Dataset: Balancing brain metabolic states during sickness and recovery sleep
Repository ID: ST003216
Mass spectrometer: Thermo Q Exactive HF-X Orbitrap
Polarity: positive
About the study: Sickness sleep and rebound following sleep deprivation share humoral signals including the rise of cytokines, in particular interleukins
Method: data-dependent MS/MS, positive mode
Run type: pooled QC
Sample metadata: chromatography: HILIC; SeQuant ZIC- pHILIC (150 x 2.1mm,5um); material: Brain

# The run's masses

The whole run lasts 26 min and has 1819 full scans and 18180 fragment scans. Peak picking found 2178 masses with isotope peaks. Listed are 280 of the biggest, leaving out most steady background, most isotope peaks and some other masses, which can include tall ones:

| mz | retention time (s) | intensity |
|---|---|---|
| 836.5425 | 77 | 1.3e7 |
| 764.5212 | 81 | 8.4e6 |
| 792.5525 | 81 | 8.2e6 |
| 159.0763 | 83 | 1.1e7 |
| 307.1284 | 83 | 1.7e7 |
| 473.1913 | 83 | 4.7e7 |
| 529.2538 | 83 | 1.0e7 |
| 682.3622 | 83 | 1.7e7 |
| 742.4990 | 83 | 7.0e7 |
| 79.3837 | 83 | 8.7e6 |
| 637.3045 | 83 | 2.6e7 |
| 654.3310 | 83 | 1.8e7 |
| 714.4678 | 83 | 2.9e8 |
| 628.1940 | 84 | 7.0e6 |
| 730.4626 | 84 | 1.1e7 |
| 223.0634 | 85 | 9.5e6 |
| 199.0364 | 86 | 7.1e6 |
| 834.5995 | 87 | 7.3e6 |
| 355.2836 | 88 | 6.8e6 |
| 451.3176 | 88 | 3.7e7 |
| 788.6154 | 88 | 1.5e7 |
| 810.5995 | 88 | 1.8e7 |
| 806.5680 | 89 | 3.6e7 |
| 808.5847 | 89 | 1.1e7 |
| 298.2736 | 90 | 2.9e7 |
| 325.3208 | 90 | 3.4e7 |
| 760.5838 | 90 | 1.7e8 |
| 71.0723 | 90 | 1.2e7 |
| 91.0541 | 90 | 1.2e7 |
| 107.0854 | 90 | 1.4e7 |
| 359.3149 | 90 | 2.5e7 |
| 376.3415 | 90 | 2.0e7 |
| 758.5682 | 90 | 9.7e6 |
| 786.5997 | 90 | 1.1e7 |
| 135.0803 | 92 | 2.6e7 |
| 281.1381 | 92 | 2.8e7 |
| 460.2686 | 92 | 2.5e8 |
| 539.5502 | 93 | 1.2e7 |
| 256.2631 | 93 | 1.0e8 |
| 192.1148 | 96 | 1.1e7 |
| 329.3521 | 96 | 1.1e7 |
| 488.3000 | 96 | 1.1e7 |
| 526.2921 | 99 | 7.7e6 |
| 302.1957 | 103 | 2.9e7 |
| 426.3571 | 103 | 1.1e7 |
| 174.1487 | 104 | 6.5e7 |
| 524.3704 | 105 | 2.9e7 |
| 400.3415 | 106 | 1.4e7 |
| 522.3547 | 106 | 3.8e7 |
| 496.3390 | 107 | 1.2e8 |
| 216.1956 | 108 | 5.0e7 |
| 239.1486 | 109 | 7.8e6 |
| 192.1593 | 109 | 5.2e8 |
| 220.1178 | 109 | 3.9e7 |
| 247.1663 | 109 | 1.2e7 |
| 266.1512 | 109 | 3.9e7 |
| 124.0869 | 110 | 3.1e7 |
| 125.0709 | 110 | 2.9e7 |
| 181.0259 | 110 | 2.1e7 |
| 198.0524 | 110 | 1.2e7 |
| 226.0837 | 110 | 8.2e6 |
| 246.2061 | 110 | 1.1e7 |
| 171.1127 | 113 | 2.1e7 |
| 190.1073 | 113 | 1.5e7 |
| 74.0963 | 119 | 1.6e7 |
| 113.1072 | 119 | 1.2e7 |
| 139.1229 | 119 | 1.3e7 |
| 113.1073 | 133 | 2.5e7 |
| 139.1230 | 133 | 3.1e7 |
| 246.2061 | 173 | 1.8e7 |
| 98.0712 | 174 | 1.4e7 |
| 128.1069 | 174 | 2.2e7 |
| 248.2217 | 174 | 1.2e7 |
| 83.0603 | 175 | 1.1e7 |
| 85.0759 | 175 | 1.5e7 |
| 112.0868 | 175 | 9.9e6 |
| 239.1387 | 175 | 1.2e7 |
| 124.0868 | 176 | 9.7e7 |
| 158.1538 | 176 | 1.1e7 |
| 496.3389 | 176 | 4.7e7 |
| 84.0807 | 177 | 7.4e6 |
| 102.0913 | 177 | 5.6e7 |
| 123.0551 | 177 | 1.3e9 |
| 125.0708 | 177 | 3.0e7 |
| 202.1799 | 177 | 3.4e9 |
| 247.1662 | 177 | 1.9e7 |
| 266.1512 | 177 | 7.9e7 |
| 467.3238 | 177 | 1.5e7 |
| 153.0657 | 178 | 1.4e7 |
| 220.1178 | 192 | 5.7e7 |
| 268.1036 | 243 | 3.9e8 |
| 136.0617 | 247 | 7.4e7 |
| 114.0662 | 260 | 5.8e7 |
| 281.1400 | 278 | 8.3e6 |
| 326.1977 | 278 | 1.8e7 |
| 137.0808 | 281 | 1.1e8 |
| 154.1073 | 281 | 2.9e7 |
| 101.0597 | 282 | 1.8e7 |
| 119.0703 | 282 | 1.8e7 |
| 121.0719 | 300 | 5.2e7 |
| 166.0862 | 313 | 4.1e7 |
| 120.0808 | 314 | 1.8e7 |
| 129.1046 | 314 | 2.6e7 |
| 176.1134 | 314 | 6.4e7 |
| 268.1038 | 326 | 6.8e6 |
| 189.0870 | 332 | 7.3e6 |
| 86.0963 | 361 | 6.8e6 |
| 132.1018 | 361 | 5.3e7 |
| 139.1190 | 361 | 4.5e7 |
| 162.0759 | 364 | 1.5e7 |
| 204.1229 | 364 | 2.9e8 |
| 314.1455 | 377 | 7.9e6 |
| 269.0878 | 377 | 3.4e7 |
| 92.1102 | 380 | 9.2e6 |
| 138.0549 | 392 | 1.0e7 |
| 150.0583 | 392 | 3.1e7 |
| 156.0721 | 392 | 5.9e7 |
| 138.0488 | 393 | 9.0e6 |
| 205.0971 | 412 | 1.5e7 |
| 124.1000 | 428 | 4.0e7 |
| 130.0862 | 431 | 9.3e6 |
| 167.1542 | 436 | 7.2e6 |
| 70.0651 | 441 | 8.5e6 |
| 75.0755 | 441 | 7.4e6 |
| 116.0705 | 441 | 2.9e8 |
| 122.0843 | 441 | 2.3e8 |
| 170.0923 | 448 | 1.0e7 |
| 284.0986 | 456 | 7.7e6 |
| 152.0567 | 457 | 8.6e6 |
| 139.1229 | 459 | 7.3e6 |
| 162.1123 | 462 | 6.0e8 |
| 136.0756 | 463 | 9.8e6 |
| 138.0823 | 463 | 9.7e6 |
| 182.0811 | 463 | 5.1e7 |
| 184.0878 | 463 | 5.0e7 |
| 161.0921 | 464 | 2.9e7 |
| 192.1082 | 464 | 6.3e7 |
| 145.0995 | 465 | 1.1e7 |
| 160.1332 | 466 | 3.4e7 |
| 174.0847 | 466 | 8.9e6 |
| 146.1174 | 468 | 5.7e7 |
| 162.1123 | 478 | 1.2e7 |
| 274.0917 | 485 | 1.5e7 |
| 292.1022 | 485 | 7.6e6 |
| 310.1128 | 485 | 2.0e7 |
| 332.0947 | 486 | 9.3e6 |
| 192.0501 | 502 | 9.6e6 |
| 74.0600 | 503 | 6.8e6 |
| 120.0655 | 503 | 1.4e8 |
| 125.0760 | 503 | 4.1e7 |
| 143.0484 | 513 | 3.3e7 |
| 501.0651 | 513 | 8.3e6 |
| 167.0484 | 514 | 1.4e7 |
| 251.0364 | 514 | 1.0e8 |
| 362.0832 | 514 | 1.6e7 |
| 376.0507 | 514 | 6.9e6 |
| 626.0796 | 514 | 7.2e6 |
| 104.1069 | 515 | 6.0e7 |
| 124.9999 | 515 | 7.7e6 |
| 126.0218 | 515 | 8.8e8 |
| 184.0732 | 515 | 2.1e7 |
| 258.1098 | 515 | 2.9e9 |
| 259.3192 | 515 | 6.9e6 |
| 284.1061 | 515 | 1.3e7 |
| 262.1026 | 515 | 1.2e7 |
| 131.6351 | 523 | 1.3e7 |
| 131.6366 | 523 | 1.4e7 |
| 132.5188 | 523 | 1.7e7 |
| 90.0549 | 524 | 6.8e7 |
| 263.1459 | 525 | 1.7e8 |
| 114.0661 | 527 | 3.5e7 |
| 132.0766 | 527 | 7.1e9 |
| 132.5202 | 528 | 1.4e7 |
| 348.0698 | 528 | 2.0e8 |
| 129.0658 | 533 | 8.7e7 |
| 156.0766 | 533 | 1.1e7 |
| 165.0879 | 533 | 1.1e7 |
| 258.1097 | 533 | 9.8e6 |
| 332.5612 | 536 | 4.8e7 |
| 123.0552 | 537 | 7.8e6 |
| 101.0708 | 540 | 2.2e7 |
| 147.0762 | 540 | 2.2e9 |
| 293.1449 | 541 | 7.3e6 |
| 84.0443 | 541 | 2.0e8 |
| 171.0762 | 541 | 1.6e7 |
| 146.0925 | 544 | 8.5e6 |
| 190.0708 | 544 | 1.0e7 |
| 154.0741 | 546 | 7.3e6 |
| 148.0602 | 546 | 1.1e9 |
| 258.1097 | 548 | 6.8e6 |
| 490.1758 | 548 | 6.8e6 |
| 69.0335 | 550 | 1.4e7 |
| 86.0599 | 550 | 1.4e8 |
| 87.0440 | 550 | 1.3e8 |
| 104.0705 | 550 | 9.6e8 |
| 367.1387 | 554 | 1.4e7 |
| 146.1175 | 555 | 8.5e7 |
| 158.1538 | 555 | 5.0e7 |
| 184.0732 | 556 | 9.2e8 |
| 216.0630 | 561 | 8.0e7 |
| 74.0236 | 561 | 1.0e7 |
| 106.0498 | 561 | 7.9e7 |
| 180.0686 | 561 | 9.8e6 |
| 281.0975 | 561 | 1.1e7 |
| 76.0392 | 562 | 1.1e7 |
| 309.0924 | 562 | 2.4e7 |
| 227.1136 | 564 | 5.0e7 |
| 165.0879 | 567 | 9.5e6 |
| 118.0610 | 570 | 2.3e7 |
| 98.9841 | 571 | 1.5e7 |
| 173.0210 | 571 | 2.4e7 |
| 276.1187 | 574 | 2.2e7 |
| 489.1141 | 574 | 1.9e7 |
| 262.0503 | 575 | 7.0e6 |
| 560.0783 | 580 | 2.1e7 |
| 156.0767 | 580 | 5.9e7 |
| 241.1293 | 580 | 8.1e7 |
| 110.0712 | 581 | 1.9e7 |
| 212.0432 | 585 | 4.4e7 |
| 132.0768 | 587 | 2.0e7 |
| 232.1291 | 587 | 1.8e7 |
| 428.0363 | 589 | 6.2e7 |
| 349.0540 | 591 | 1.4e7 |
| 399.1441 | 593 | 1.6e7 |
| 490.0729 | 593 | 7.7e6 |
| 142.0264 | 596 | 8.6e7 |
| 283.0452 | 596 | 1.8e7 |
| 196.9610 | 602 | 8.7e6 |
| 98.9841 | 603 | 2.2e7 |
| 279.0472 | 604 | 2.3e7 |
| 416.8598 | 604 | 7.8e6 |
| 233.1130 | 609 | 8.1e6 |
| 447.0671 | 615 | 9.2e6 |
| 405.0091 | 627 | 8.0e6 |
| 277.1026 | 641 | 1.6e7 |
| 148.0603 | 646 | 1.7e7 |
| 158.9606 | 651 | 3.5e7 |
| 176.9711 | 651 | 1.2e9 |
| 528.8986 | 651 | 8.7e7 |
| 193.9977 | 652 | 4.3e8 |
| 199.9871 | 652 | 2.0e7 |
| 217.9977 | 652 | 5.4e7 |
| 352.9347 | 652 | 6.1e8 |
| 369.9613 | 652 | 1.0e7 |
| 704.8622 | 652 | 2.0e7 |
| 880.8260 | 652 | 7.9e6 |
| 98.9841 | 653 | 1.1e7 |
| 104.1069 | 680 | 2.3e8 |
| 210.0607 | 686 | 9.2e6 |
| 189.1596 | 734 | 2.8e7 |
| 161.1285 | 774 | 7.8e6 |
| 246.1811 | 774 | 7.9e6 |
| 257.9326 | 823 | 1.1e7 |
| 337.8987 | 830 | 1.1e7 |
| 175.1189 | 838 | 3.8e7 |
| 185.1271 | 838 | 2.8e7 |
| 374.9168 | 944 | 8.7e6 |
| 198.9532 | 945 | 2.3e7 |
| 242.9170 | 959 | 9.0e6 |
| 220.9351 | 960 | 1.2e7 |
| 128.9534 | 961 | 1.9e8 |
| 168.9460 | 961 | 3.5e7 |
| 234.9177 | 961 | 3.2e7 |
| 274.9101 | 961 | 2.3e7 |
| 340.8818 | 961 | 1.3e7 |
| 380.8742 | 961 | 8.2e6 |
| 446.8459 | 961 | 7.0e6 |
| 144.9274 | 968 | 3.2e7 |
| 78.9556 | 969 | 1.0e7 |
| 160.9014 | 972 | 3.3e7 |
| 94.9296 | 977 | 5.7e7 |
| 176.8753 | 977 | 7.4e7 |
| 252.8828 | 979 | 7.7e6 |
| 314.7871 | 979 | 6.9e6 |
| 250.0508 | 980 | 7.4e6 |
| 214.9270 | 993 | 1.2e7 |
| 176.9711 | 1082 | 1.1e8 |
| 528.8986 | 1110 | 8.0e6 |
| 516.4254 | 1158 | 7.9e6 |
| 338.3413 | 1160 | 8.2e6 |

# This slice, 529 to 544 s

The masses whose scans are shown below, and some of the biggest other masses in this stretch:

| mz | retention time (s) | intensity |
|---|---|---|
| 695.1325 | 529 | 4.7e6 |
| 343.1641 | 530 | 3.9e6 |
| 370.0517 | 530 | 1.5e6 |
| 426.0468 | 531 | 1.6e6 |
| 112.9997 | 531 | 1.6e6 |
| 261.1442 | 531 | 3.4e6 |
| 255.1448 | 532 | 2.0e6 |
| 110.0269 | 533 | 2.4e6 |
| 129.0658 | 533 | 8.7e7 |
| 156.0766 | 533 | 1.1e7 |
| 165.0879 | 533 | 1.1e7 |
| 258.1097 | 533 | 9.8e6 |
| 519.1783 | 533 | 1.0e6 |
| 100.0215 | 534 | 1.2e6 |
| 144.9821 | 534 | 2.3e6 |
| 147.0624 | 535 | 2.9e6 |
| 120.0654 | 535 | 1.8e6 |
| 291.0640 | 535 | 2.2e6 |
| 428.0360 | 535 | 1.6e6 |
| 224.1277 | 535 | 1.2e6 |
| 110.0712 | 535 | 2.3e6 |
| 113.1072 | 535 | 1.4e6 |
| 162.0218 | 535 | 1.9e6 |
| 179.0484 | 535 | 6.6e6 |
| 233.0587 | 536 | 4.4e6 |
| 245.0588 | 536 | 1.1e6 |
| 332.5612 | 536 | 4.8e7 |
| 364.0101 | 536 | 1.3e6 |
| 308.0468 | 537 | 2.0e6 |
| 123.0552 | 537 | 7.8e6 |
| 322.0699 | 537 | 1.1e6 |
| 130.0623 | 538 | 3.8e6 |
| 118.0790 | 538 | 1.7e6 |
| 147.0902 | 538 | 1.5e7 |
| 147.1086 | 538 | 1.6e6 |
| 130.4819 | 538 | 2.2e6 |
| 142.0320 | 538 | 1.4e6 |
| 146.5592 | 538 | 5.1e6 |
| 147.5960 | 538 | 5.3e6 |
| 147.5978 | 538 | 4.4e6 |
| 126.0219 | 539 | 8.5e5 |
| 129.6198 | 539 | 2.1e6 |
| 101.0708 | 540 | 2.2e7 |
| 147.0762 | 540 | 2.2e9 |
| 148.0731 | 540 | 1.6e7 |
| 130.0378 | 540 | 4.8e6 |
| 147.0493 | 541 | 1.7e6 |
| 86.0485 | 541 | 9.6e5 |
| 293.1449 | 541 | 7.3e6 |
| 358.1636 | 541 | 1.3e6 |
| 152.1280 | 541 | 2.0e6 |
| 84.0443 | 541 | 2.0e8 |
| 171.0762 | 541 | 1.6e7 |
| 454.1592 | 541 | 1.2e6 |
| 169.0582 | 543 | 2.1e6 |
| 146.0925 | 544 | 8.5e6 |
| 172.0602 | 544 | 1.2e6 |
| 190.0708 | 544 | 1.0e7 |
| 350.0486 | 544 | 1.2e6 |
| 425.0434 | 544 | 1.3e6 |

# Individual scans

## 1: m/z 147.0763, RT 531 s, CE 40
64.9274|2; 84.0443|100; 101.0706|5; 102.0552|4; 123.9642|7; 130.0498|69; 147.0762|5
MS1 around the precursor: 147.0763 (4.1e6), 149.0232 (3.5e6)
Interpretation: Neutral formula C5H10N2O3 ([M+H]+); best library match Glutamine, SMILES C(=N)(O)CCC(N)C(=O)O. Regioisomers cannot be ruled out by MS2. (Organic acids and derivatives / Carboxylic acids and derivatives).
Peak formulas, by exact mass: 84.0443: C4H6NO+ (loss of CH5NO2) | 101.0706: C4H9N2O+ (loss of CH2O2) | 102.0552: C4H8NO2+ (loss of CH3NO) | 130.0498: C5H8NO3+ (loss of NH3) | 147.0762: C5H11N2O3+ (precursor)

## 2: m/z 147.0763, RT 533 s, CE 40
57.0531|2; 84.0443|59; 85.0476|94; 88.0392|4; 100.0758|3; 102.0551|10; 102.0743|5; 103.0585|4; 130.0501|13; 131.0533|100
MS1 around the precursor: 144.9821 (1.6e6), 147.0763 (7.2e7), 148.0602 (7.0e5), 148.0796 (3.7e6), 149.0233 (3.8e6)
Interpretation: Ion formula C5H11N2O3+; adduct and structure open. Much of the strong signal is not assigned to this ion.

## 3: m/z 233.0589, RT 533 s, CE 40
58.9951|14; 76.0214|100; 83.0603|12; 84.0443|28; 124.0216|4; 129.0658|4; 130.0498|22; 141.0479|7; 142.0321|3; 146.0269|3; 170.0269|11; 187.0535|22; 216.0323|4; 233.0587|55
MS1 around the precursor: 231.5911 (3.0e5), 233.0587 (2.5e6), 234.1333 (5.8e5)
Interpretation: Ion formula C8H13N2O4S+; adduct and structure open. (p = 1.00). Class: Carboxylic acids and derivatives.
Peak formulas, by exact mass: 58.9951: C2H3S+ (loss of C6H10N2O4) | 76.0214: C2H6NS+ (loss of C6H7NO4) | 83.0603: C4H7N2+ (loss of C4H6O4S) | 84.0443: C4H6NO+ (loss of C4H7NO3S) | 130.0498: C5H8NO3+ (loss of C3H5NOS) | 141.0479: C6H9N2S+ (loss of C2H4O4) | 170.0269: C7H8NO2S+ (loss of CH5NO2) | 187.0535: C7H11N2O2S+ (loss of CH2O2) | 216.0323: C8H10NO4S+ (loss of NH3) | 233.0587: C8H13N2O4S+ (precursor)

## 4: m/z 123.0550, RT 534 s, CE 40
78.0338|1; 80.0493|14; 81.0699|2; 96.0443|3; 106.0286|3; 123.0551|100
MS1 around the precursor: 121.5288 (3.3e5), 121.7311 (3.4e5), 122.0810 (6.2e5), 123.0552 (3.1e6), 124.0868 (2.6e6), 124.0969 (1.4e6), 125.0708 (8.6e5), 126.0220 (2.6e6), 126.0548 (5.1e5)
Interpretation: [M+H]+ of C6H6N2O; probably Nicotinamide, NC(=O)c1cccnc1 or a near isomer. (p = 0.72). Class: Pyridines and derivatives.
Peak formulas, by exact mass: 78.0338: C5H4N+ (loss of CH3NO) | 80.0493: C5H6N+ (loss of HNCO) | 96.0443: C5H6NO+ (loss of HCN) | 106.0286: C6H4NO+ (loss of NH3) | 123.0551: C6H7N2O+ (precursor)
Structure candidates for C6H6N2O [M+H]+, most likely first: Nicotinamide, NC(=O)c1cccnc1 0.44 | other 0.56

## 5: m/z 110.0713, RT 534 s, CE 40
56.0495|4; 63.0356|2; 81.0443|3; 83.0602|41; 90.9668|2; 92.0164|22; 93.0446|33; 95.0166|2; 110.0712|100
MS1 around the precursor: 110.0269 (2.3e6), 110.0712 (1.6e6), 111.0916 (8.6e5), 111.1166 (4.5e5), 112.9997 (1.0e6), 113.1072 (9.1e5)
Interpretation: Ion formula C5H8N3+; adduct and structure open. Possibly formed in the source. (p = 1.00).
Peak formulas, by exact mass: 56.0495: C3H6N+ (loss of C2H2N2) | 81.0443: C4H5N2+ (loss of CH3N) | 83.0602: C4H7N2+ (loss of HCN) | 93.0446: C5H5N2+ (loss of NH3) | 110.0712: C5H8N3+ (precursor)

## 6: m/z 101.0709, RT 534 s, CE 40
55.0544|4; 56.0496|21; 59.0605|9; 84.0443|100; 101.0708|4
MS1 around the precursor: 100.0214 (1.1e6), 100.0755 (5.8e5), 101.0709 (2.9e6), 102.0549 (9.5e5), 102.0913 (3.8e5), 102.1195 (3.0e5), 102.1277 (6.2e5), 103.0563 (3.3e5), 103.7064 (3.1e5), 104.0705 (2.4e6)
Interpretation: Ion formula C4H9N2O+; adduct and structure open. (p = 1.00).
Peak formulas, by exact mass: 56.0496: C3H6N+ (loss of CH3NO) | 59.0605: C2H7N2+ (loss of C2H2O) | 84.0443: C4H6NO+ (loss of NH3) | 101.0708: C4H9N2O+ (precursor)

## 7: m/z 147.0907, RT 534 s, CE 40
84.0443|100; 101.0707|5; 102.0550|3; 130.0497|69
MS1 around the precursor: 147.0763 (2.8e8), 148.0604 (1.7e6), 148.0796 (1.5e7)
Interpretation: No confident match or formula. The spectrum may be mixed.

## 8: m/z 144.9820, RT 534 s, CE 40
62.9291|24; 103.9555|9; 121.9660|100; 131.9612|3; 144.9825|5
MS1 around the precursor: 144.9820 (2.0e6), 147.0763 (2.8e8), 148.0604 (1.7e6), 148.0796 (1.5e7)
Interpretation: Likely inorganic or metal-containing ion. (p = 0.80)

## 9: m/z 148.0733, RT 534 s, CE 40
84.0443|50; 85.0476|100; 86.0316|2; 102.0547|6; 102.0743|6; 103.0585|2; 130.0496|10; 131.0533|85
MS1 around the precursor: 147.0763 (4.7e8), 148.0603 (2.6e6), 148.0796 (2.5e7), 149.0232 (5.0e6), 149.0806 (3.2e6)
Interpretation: By mass alone: 102.0547 C4H8NO2+, 84.0443 C4H6NO+. The spectrum may be mixed.

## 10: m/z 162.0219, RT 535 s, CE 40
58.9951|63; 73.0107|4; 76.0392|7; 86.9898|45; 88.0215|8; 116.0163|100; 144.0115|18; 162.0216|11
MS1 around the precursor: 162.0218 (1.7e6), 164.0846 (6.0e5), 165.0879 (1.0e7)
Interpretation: Ion formula C5H8NO3S+; adduct and structure open. (p = 1.00). Class: Carboxylic acids and derivatives.
Peak formulas, by exact mass: 58.9951: C2H3S+ (loss of C3H5NO3) | 76.0392: C2H6NO2+ (loss of C3H2OS) | 86.9898: C3H3OS+ (loss of C2H5NO2) | 88.0215: C3H6NS+ (loss of C2H2O3) | 116.0163: C4H6NOS+ (loss of CH2O2) | 144.0115: C5H6NO2S+ (loss of H2O) | 162.0216: C5H8NO3S+ (precursor)

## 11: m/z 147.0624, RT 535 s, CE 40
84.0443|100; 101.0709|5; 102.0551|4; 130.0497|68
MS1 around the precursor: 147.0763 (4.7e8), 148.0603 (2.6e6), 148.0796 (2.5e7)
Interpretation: By mass alone: 101.0709 C4H9N2O+. The spectrum may be mixed.

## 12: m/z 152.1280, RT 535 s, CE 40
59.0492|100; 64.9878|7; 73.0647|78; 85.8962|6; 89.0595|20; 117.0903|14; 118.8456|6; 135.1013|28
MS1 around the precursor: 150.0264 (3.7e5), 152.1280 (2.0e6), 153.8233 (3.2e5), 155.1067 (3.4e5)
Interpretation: Ion C6H18NO3+, likely [M+NH4]+ of C6H14O3; structure open. (p = 0.96). Class: Organooxygen compounds.
Peak formulas, by exact mass: 59.0492: C3H7O+ | 73.0647: C4H9O+ | 89.0595: C4H9O2+ | 117.0903: C6H13O2+ (loss of H2O + NH3) | 135.1013: C6H15O3+ (loss of NH3)

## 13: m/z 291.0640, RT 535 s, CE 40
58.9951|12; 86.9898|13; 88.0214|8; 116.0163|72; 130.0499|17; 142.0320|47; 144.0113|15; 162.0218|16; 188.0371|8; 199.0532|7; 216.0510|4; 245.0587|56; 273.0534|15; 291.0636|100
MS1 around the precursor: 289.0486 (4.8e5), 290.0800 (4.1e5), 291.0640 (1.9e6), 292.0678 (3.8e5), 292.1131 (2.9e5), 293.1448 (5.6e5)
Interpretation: Best ion formula, uncertain: C10H15N2O6S+. (p = 0.54).
Peak formulas, by exact mass: 58.9951: C2H3S+ | 86.9898: C3H3OS+ | 88.0214: C3H6NS+ | 116.0163: C4H6NOS+ (loss of C6H9NO5) | 130.0499: C5H8NO3+ (loss of C5H7NO3S) | 142.0320: C6H8NOS+ (loss of C4H7NO5) | 144.0113: C5H6NO2S+ (loss of C5H9NO4) | 162.0218: C5H8NO3S+ (loss of C5H7NO3) | 188.0371: C7H10NO3S+ (loss of C3H5NO3) | 199.0532: C8H11N2O2S+ (loss of C2H4O4) | 216.0510: C8H10NO6+ (loss of C2H5NS) | 245.0587: C9H13N2O4S+ (loss of CH2O2) | 273.0534: C10H13N2O5S+ (loss of H2O) | 291.0636: C10H15N2O6S+ (precursor)

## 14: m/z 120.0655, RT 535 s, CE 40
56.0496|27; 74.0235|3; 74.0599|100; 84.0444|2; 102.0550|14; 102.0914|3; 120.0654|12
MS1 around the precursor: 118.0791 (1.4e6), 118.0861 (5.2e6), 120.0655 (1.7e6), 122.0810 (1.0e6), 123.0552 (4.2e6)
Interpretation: Ion C4H10NO3+, likely [M+H]+ of C4H9NO3; structure open. (p = 1.00). Class: Carboxylic acids and derivatives.
Peak formulas, by exact mass: 56.0496: C3H6N+ (loss of CH2O2 + H2O) | 74.0599: C3H8NO+ (loss of CH2O2) | 102.0550: C4H8NO2+ (loss of H2O) | 120.0654: C4H10NO3+ (precursor)
Structure candidates for C4H9NO3 [M+H]+, most likely first: threonine, CC(O)C(N)C(=O)O 0.12 | other 0.88

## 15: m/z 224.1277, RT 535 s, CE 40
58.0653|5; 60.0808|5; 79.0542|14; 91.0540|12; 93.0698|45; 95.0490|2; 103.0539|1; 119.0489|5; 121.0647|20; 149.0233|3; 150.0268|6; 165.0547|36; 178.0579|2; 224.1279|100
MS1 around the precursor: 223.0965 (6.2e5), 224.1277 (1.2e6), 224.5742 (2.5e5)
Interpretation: Ion formula C12H18NO3+; adduct and structure open. (p = 1.00).
Peak formulas, by exact mass: 58.0653: C3H8N+ (loss of C9H10O3) | 60.0808: C3H10N+ (loss of C9H8O3) | 79.0542: C6H7+ (loss of C6H11NO3) | 91.0540: C7H7+ (loss of C5H11NO3) | 93.0698: C7H9+ (loss of C5H9NO3) | 95.0490: C6H7O+ (loss of C6H11NO2) | 119.0489: C8H7O+ (loss of C4H11NO2) | 121.0647: C8H9O+ (loss of C4H9NO2) | 165.0547: C9H9O3+ (loss of C3H9N) | 224.1279: C12H18NO3+ (precursor)
Structure candidates for C12H18NO3 [M]+, most likely first: tyrosine betaine, C[N+](C)(C)C(Cc1ccc(O)cc1)C(=O)O 0.10 | C[N+](C)(C)CC(OC(=O)O)c1ccccc1 (in silico) 0.05 | other 0.85

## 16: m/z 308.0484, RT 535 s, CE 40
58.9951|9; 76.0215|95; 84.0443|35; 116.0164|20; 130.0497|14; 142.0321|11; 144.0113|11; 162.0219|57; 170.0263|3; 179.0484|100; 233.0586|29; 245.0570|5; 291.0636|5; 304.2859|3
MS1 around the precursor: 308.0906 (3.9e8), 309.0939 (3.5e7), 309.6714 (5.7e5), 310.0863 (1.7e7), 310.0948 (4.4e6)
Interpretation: By mass alone: 130.0497 C5H8NO3+, 84.0443 C4H6NO+. The spectrum may be mixed.

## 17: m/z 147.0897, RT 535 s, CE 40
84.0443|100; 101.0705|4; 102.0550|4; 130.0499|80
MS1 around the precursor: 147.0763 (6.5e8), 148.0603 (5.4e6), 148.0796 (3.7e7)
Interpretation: No annotation. The spectrum may be mixed.

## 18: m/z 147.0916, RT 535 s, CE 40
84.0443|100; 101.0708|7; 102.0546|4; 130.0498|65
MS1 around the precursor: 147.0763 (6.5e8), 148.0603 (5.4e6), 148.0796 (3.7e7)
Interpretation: Unassigned. The spectrum may be mixed.

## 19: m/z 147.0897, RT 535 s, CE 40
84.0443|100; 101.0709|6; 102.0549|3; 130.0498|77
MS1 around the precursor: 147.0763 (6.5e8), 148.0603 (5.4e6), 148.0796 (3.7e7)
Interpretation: No annotation. The spectrum may be mixed.

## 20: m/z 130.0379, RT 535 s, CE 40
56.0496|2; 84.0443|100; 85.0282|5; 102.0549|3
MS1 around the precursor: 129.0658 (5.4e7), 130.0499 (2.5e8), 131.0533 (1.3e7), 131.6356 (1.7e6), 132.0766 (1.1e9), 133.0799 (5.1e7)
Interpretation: By mass alone: 85.0282 C4H5O2+, 84.0443 C4H6NO+. The spectrum may be mixed.

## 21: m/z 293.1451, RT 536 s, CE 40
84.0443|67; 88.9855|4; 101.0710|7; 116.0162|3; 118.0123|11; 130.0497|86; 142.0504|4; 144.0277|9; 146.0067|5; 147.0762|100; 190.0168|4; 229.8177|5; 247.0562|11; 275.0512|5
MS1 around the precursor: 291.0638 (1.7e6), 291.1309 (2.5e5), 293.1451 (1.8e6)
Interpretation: Elutes with scan 1, and the two masses fit one molecule, C5H10N2O3, as [M+H]+ there and [2M+H]+ here. So this ion is probably C10H21N4O6+.
Peak formulas, by exact mass: 84.0443: C4H6NO+ | 101.0710: C4H9N2O+ (loss of C6H12N2O5) | 130.0497: C5H8NO3+ (loss of C5H13N3O3) | 147.0762: C5H11N2O3+ (loss of C5H10N2O3)

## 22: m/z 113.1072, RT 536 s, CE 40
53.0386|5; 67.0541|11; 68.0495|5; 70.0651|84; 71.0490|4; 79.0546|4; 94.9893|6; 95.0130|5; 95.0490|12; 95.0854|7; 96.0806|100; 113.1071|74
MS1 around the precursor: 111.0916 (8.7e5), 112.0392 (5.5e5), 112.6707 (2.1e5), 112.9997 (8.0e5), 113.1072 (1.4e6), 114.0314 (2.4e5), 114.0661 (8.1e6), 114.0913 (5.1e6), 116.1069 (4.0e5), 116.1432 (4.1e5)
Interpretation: Ion C6H13N2+, likely [M+H]+ of C6H12N2; structure open. (p = 0.86).
Peak formulas, by exact mass: 53.0386: C4H5+ (loss of C2H8N2) | 67.0541: C5H7+ (loss of CH6N2) | 68.0495: C4H6N+ (loss of C2H7N) | 70.0651: C4H8N+ (loss of C2H5N) | 96.0806: C6H10N+ (loss of NH3) | 113.1071: C6H13N2+ (precursor)

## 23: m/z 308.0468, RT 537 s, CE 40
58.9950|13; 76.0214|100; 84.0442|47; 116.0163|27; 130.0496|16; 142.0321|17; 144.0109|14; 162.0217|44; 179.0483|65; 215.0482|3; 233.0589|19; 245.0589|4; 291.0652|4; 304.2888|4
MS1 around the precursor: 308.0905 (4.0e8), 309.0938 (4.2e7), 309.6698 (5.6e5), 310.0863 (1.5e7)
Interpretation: By mass alone: 130.0496 C5H8NO3+, 84.0442 C4H6NO+. The spectrum may be mixed.

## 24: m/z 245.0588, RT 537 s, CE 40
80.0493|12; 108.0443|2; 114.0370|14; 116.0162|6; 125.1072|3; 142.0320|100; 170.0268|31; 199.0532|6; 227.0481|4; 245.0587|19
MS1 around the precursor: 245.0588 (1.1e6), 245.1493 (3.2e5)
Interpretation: Comes out with scan 13, which has this ion among its fragments, so it may be a piece formed before the scan. Going by this scan only: Ion formula C9H13N2O4S+; adduct and structure open. (p = 1.00). Class: Carboxylic acids and derivatives.
Peak formulas, by exact mass: 80.0493: C5H6N+ (loss of C4H7NO4S) | 114.0370: C5H8NS+ (loss of C4H5NO4) | 116.0162: C4H6NOS+ (loss of C5H7NO3) | 142.0320: C6H8NOS+ (loss of C3H5NO3) | 170.0268: C7H8NO2S+ (loss of C2H5NO2) | 199.0532: C8H11N2O2S+ (loss of CH2O2) | 245.0587: C9H13N2O4S+ (precursor)

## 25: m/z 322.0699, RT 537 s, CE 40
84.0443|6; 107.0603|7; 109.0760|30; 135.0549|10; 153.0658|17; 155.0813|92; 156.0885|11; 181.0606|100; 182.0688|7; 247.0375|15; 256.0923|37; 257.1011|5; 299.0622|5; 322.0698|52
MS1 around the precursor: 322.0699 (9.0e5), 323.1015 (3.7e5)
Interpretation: Tentative formulas, best first: C10H16N3O7S+ 0.51. Top candidate: [M+H]+ of C10H15N3O7S. If C10H16N3O7S+: assigned product ions: 256.0923 C10H14N3O5+, 247.0375 C8H11N2O5S+, 181.0606 C8H9N2O3+, 155.0813 C7H11N2O2+, 153.0658 C7H9N2O2+, 135.0549 C7H7N2O+, 109.0760 C6H9N2+, 107.0603 C6H7N2+, 84.0443 C4H6NO+. Neutral losses: C2H5NO2 to 247.0375.

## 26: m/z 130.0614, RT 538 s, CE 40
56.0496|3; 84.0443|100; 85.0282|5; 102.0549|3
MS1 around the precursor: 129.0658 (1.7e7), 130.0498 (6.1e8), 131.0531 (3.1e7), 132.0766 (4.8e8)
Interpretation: Ion formula C4H8N3O2+; adduct and structure open. The spectrum may be mixed.

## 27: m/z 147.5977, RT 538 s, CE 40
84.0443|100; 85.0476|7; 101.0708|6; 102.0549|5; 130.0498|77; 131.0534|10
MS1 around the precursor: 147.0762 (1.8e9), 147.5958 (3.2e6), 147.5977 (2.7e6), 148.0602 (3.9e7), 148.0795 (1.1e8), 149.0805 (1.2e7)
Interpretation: Not annotated. The spectrum may be mixed.

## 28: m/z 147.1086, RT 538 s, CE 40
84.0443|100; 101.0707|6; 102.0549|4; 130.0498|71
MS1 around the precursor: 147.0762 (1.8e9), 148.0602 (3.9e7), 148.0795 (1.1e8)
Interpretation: Unknown. The spectrum may be mixed.

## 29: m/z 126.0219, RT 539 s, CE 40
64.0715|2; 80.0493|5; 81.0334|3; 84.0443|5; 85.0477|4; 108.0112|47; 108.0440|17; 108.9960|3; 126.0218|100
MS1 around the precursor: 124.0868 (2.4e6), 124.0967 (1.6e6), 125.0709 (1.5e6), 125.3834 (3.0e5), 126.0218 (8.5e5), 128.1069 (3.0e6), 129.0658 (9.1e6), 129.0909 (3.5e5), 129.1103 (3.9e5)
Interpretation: [M+H]+ of C2H7NO3S: Taurine, NCCS(=O)(=O)O, or an isomer much like it. (p = 0.95). Class: Organic sulfonic acids and derivatives.
Peak formulas, by exact mass: 108.0112: C2H6NO2S+ (loss of H2O) | 108.9960: C2H5O3S+ (loss of NH3) | 126.0218: C2H8NO3S+ (precursor)
Structure candidates for C2H7NO3S [M+H]+, most likely first: Taurine, NCCS(=O)(=O)O 0.47 | other 0.53

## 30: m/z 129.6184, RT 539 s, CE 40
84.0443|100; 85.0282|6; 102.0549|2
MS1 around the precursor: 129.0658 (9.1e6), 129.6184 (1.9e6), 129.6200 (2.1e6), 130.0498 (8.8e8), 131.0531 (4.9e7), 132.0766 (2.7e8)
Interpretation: No confident match or formula. The spectrum may be mixed.

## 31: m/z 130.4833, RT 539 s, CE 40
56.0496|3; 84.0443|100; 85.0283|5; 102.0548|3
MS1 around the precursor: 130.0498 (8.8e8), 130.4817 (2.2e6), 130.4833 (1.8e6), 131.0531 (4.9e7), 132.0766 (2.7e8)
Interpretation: Not annotated. The spectrum may be mixed.

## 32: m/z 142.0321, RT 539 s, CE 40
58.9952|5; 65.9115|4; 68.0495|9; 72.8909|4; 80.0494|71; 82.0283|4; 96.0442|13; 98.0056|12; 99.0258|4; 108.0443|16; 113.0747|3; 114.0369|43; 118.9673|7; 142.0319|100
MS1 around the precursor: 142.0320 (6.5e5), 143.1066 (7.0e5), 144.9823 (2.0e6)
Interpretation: Ion formula C6H8NOS+; adduct and structure open. (p = 0.98).
Peak formulas, by exact mass: 58.9952: C2H3S+ (loss of C4H5NO) | 68.0495: C4H6N+ (loss of C2H2OS) | 80.0494: C5H6N+ (loss of CH2OS) | 82.0283: C4H4NO+ (loss of C2H4S) | 96.0442: C5H6NO+ (loss of CH2S) | 98.0056: C4H4NS+ (loss of C2H4O) | 99.0258: C5H7S+ (loss of HNCO) | 108.0443: C6H6NO+ (loss of H2S) | 114.0369: C5H8NS+ (loss of CO) | 142.0319: C6H8NOS+ (precursor)

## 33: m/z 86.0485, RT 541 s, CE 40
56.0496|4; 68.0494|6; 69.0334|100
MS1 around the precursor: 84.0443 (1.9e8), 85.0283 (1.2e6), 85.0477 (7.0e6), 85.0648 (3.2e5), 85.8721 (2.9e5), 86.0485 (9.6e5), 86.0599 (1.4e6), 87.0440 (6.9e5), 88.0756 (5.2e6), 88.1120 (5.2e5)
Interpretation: Unknown. The spectrum may be mixed.

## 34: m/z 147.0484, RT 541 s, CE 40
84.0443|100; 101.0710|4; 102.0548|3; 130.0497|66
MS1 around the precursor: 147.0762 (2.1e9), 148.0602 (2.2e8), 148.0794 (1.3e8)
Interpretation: No annotation. The spectrum may be mixed.

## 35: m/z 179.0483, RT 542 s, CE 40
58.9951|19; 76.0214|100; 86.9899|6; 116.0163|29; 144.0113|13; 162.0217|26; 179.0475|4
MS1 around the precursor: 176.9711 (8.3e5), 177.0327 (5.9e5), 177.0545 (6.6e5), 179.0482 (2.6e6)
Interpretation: Putatively Cys-gly (C5H10N2O3S, [M+H]+): NC(CS)C(=O)NCC(=O)O. (Organic acids and derivatives / Carboxylic acids and derivatives).
Peak formulas, by exact mass: 58.9951: C2H3S+ (loss of C3H8N2O3) | 76.0214: C2H6NS+ (loss of C3H5NO3) | 86.9899: C3H3OS+ (loss of C2H8N2O2) | 116.0163: C4H6NOS+ (loss of CH5NO2) | 144.0113: C5H6NO2S+ (loss of H2O + NH3) | 162.0217: C5H8NO3S+ (loss of NH3) | 179.0475: C5H11N2O3S+ (precursor)

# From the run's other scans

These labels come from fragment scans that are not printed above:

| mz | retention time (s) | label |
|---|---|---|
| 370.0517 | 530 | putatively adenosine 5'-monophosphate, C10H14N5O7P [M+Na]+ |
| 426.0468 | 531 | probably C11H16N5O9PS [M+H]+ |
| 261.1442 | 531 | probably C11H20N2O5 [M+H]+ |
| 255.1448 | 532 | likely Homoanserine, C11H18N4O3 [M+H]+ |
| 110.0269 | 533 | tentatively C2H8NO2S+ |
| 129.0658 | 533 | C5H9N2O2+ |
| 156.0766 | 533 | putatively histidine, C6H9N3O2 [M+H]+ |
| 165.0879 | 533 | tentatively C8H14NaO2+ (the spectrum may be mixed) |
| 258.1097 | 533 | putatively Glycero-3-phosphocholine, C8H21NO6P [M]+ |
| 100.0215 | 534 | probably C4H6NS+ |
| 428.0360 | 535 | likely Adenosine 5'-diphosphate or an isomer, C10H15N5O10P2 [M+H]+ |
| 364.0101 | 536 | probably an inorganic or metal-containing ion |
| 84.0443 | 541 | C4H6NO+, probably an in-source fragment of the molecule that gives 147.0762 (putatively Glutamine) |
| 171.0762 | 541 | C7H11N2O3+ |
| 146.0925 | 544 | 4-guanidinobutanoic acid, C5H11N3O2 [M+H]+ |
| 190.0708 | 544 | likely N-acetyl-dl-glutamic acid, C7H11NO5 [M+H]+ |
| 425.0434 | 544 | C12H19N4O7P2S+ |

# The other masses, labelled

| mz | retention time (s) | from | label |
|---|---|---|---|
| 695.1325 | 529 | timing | probably [2M+H]+ of the molecule that gives 370.0517 (putatively adenosine 5'-monophosphate) |
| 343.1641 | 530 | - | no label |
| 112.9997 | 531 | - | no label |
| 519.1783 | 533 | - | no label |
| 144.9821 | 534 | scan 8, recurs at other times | probably an inorganic or metal-containing ion (perhaps background, or a peak's tail) |
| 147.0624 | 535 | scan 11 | no label |
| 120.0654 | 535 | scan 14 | probably C4H9NO3 [M+H]+ |
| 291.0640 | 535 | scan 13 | tentatively C10H15N2O6S+ |
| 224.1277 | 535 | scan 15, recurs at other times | C12H18NO3+ (perhaps background, or a peak's tail) |
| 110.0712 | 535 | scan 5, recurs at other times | C5H8N3+ (perhaps background, or a peak's tail) |
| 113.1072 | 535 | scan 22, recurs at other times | probably C6H12N2 [M+H]+ (perhaps background, or a peak's tail) |
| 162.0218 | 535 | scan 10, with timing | probably [M+H-NH3]+ of the molecule that gives 179.0484 (putatively Cys-gly) |
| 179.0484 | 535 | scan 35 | putatively Cys-gly, C5H10N2O3S [M+H]+ |
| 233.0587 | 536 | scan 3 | C8H13N2O4S+ |
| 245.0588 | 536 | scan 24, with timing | C9H13N2O4S+, probably an in-source fragment of the molecule that gives 291.0640 (tentatively C10H15N2O6S+) |
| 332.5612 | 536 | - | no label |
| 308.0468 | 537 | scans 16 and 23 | no label |
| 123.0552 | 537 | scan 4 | likely Nicotinamide or an isomer, C6H6N2O [M+H]+ |
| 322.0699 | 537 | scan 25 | no label |
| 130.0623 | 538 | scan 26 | probably C4H8N3O2+ (the spectrum may be mixed) |
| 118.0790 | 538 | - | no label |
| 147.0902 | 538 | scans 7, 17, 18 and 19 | no label |
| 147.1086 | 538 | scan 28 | no label |
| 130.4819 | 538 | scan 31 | no label |
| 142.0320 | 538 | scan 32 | C6H8NOS+ |
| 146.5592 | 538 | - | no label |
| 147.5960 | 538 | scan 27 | no label |
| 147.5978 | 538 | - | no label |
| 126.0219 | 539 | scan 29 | Taurine or an isomer, C2H7NO3S [M+H]+ |
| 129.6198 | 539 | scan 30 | no label |
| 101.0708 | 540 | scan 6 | C4H9N2O+ |
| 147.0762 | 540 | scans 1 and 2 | putatively Glutamine, C5H10N2O3 [M+H]+ |
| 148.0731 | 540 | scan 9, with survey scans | probably an isotope peak of 147.0762 |
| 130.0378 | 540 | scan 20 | no label |
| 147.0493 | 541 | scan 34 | no label |
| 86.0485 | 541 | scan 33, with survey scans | probably an isotope peak of 84.0443 |
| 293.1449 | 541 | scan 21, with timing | probably [2M+H]+ of the molecule that gives 147.0762 (putatively Glutamine) |
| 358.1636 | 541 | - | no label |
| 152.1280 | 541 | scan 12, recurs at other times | probably C6H14O3 [M+NH4]+ (perhaps background, or a peak's tail) |
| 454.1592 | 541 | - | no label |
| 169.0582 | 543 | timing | probably [M+Na]+ of the molecule that gives 147.0762 (putatively Glutamine) |
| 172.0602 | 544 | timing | probably [M+H-H2O]+ of the molecule that gives 190.0708 (likely N-acetyl-dl-glutamic acid) |
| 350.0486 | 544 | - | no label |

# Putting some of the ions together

- At 530 s, 2 masses probably come from one molecule, putatively adenosine 5'-monophosphate (C10H14N5O7P): 370.0517 [M+Na]+ and 695.1325 [2M+H]+.
- At 535 s, 2 masses probably come from one molecule, putatively Cys-gly (C5H10N2O3S): 179.0484 [M+H]+ and 162.0218 [M+H-NH3]+.
- At 540 s, 4 masses probably come from one molecule, putatively Glutamine (C5H10N2O3): 147.0762 [M+H]+, 169.0582 [M+Na]+, 293.1449 [2M+H]+ and 84.0443 fragment.
- At 544 s, 2 masses probably come from one molecule, likely N-acetyl-dl-glutamic acid (C7H11NO5): 190.0708 [M+H]+ and 172.0602 [M+H-H2O]+.